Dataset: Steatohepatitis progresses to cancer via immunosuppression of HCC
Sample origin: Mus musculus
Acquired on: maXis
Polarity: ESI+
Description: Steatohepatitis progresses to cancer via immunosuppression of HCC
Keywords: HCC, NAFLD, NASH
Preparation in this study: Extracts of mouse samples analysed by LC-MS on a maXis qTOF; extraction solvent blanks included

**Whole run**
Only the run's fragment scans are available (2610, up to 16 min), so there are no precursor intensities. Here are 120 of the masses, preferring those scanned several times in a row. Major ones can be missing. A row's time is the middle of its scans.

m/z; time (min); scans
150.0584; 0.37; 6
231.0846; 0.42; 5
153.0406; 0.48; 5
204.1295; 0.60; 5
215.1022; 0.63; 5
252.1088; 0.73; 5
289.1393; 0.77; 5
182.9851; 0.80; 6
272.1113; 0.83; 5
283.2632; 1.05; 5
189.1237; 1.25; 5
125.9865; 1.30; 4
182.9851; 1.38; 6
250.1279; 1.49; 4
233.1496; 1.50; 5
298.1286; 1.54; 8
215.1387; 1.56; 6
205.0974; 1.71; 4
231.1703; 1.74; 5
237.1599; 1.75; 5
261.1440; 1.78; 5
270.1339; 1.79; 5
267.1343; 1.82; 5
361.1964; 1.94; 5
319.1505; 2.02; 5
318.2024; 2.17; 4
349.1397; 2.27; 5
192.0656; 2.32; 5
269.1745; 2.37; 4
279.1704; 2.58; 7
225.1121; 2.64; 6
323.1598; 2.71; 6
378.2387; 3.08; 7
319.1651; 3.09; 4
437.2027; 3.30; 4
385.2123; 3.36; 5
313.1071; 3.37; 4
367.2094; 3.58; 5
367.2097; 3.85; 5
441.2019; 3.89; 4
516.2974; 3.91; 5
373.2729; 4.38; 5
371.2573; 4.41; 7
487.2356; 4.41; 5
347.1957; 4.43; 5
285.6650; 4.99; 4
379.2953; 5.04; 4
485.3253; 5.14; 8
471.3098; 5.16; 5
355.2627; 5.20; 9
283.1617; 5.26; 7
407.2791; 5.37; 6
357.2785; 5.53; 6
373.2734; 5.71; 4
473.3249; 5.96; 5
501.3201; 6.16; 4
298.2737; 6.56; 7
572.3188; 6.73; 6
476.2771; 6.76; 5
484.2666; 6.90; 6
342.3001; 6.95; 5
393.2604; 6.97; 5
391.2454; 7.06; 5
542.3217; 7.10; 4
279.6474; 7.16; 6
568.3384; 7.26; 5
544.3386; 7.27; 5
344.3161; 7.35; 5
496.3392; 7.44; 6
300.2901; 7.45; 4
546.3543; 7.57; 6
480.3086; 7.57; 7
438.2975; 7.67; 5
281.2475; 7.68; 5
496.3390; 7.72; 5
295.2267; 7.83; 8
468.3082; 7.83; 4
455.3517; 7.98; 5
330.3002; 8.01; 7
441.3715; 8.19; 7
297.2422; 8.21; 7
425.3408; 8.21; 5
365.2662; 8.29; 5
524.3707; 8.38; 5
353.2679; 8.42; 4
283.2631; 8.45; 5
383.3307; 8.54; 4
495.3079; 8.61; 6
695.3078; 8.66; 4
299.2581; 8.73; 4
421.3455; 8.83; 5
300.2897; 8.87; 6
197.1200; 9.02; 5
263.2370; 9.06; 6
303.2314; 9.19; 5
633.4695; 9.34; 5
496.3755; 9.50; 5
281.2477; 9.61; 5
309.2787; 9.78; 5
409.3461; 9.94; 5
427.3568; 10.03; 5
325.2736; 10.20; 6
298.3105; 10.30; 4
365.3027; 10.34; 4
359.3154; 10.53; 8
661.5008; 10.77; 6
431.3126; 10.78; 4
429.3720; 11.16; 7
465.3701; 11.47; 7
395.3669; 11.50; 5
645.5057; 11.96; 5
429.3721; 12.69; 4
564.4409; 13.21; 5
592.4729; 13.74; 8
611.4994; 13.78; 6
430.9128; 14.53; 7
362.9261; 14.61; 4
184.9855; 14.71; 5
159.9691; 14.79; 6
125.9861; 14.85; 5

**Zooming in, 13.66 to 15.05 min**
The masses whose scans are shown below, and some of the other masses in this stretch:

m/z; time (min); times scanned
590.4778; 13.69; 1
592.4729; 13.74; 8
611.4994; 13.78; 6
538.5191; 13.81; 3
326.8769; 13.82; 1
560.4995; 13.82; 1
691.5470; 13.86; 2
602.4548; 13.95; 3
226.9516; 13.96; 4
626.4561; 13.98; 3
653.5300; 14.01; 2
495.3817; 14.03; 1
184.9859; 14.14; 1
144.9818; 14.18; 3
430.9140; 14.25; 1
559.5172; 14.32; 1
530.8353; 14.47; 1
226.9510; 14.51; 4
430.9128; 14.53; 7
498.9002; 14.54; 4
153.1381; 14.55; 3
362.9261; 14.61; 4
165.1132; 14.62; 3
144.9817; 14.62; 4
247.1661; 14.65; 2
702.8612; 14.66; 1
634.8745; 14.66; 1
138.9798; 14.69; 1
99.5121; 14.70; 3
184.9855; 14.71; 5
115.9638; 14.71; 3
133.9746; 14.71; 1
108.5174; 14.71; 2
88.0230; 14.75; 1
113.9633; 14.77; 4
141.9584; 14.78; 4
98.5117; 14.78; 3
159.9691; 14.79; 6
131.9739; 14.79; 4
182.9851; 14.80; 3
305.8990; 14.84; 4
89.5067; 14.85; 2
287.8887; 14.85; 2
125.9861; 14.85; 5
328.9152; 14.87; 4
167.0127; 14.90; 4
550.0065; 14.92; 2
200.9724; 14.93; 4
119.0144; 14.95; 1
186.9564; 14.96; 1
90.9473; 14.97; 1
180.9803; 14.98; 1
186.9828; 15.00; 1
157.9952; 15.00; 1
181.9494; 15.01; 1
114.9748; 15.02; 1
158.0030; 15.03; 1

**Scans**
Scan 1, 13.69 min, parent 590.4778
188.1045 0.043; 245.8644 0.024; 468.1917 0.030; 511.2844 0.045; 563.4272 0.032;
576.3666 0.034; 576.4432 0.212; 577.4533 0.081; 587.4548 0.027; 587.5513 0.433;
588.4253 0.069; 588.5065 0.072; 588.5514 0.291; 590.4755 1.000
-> Best ion formula, uncertain: C36H64NO5+. A better scan would help confirm this.

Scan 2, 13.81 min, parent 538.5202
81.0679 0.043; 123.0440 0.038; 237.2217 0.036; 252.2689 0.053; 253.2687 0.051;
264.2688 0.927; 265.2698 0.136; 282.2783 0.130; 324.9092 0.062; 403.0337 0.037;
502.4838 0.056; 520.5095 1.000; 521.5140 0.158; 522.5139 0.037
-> Level 3: Cer 18:1;O2/16:0 | C34H67NO3 | [M+H]+.
Peak formulas, by exact mass: 252.2689 = C17H34N+; 264.2688 = C18H34N+; 282.2783 = C18H36NO+; 520.5095 = C34H66NO2+ loss of H2O

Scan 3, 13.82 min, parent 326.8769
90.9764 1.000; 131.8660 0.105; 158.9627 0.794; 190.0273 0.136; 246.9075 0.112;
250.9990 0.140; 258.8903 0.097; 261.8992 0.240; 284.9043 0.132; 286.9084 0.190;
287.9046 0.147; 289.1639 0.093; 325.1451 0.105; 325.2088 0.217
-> Likely inorganic or metal-containing ion.

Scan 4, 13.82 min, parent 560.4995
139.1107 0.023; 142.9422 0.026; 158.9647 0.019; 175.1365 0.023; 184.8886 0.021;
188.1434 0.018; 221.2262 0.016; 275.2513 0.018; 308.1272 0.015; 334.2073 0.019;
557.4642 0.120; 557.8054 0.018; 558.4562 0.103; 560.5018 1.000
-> Elutes with scan 2, and the two masses fit one molecule, C34H67NO3, as [M+H]+ there and [M+Na]+ here. The ion is then C34H67NNaO3+.

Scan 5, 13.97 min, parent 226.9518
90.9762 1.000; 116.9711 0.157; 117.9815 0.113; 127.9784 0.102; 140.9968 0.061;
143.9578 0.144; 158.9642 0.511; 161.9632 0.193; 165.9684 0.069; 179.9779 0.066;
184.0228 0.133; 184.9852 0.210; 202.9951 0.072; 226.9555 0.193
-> Likely salt cluster ion. A better scan would help confirm this.

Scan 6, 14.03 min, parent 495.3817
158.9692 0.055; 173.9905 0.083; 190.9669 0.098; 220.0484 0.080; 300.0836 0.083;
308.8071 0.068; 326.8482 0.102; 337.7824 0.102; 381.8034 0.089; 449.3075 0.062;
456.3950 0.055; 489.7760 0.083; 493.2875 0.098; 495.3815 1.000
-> Best ion formula, uncertain: C31H52NaO3+. Another ion of the same compound would help confirm this.

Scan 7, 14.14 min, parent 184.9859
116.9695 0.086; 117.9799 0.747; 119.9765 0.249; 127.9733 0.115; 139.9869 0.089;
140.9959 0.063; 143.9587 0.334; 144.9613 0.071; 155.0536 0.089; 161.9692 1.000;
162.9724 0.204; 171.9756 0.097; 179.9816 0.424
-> Likely inorganic or metal-containing ion.

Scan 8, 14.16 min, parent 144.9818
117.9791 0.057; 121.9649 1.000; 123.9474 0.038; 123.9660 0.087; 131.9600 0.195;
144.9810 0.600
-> Likely inorganic or metal-containing ion.

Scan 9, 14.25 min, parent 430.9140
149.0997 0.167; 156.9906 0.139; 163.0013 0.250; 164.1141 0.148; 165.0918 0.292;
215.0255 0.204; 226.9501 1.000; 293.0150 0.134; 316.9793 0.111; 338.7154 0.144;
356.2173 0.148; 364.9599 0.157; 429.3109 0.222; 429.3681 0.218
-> Likely salt cluster ion. A better scan would help confirm this.

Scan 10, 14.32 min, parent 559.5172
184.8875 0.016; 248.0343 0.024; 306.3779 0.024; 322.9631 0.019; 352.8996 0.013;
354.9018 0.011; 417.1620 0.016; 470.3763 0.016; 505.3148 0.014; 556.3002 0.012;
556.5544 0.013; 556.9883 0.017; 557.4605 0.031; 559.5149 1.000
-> Ion formula C34H68N2NaO2+; adduct and structure open. Another ion of the same compound would help confirm this.

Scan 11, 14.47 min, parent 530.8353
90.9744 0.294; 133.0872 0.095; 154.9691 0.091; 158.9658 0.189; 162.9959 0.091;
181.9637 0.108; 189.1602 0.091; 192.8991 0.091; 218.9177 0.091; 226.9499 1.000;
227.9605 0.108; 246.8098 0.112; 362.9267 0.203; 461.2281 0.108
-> Likely inorganic or metal-containing ion.

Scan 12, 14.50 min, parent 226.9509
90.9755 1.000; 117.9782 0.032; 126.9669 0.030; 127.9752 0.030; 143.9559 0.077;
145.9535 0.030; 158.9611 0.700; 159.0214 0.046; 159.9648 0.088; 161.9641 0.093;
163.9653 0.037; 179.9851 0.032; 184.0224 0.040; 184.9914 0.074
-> Likely salt cluster ion.

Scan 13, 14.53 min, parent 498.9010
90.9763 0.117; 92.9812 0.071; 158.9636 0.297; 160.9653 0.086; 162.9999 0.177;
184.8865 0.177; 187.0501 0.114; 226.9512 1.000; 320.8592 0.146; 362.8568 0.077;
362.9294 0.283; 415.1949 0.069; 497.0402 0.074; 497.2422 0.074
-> Likely salt cluster ion.

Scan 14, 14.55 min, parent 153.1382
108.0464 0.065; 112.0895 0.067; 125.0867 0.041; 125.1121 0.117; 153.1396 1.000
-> Best ion formula, uncertain: C9H17N2+.

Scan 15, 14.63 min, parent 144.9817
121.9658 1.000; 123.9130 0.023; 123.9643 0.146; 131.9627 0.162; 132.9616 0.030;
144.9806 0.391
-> Likely inorganic or metal-containing ion.

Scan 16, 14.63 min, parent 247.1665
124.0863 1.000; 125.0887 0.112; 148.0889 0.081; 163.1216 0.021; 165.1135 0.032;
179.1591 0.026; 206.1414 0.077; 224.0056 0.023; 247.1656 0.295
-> Ion formula C12H19N6+; adduct and structure open. A better scan would help confirm this.
Peak formulas, by exact mass: 124.0863 = C6H10N3+; 247.1656 = C12H19N6+ (precursor)

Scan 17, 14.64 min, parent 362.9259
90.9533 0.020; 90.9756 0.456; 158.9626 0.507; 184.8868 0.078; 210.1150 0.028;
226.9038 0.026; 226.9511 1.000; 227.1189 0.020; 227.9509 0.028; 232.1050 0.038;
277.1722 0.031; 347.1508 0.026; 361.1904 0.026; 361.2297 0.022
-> Likely salt cluster ion.

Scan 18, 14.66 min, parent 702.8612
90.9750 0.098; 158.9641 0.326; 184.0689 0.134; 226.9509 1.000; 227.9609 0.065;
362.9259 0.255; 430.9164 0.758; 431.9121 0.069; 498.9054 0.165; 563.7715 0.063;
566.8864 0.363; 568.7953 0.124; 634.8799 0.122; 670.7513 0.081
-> Likely salt cluster ion.

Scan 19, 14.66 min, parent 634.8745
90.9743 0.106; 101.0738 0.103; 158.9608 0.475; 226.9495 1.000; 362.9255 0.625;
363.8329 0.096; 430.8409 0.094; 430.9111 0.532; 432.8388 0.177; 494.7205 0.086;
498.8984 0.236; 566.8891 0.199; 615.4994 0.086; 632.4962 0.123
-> Likely salt cluster ion.

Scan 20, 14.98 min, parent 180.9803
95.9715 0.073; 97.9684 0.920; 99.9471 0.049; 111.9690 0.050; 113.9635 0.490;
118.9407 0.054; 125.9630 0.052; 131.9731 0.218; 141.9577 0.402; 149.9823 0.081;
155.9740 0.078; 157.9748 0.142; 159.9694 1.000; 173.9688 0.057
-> Likely inorganic or metal-containing ion.

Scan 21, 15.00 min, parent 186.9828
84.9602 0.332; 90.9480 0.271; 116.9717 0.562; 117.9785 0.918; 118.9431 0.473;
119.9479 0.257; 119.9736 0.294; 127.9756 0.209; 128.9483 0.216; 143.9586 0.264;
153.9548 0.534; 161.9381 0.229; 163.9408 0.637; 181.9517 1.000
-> Likely inorganic or metal-containing ion.

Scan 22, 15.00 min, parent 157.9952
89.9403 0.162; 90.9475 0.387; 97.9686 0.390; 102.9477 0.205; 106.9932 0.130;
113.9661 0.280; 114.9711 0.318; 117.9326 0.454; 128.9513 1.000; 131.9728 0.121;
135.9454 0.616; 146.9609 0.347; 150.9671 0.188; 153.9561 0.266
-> Likely inorganic or metal-containing ion.

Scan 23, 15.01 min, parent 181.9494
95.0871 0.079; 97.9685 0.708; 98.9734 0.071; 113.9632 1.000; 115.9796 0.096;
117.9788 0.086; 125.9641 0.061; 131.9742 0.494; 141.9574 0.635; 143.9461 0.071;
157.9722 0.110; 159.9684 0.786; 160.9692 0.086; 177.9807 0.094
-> Likely inorganic or metal-containing ion.

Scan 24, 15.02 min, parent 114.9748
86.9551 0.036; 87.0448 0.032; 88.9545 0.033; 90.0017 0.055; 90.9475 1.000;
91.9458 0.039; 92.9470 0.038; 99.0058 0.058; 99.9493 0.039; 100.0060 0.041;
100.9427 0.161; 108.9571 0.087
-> Likely inorganic or metal-containing ion.

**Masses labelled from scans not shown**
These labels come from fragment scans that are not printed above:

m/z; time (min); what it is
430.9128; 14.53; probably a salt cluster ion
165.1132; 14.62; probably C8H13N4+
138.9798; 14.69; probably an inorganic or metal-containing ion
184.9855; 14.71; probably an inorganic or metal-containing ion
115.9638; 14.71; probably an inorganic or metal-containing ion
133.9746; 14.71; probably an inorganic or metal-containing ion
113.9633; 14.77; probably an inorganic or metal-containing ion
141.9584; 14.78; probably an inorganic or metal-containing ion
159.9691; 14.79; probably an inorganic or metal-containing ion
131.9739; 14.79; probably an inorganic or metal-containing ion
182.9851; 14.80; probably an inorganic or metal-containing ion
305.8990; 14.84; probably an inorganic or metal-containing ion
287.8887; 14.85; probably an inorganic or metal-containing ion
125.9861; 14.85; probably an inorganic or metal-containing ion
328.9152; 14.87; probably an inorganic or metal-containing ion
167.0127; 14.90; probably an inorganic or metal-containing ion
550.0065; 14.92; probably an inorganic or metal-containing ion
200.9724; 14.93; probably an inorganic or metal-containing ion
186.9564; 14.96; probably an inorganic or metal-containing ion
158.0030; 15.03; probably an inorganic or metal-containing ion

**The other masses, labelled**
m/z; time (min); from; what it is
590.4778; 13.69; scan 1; tentatively C36H64NO5+
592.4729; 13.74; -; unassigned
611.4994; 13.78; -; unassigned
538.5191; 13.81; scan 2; Cer 18:1;O2/16:0, C34H67NO3 [M+H]+
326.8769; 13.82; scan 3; probably an inorganic or metal-containing ion
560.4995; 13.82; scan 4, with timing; probably [M+Na]+ of the molecule that gives 538.5191 (Cer 18:1;O2/16:0)
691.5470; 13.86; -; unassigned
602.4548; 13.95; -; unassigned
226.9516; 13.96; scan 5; probably a salt cluster ion
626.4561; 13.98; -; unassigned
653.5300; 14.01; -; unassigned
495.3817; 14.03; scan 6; tentatively C31H52NaO3+
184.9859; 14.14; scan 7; probably an inorganic or metal-containing ion
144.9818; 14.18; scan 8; probably an inorganic or metal-containing ion
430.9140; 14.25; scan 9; probably a salt cluster ion
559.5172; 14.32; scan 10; probably C34H68N2NaO2+
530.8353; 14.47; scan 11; probably an inorganic or metal-containing ion
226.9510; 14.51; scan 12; probably a salt cluster ion
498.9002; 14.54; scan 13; probably a salt cluster ion
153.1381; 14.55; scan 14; tentatively C9H17N2+
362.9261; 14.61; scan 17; probably a salt cluster ion
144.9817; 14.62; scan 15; probably an inorganic or metal-containing ion
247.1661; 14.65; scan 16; probably C12H19N6+
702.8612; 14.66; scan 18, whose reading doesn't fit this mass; unassigned
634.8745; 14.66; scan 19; probably a salt cluster ion
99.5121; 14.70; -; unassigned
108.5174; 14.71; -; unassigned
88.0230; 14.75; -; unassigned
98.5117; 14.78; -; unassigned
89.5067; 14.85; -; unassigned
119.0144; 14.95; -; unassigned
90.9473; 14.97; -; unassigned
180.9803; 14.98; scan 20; probably an inorganic or metal-containing ion
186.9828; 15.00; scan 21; probably an inorganic or metal-containing ion
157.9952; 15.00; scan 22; probably an inorganic or metal-containing ion
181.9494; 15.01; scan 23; probably an inorganic or metal-containing ion
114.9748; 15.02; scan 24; probably an inorganic or metal-containing ion

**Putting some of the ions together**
- At 13.81 min, 2 masses probably come from one molecule, Cer 18:1;O2/16:0 (C34H67NO3): 538.5191 [M+H]+ and 560.4995 [M+Na]+.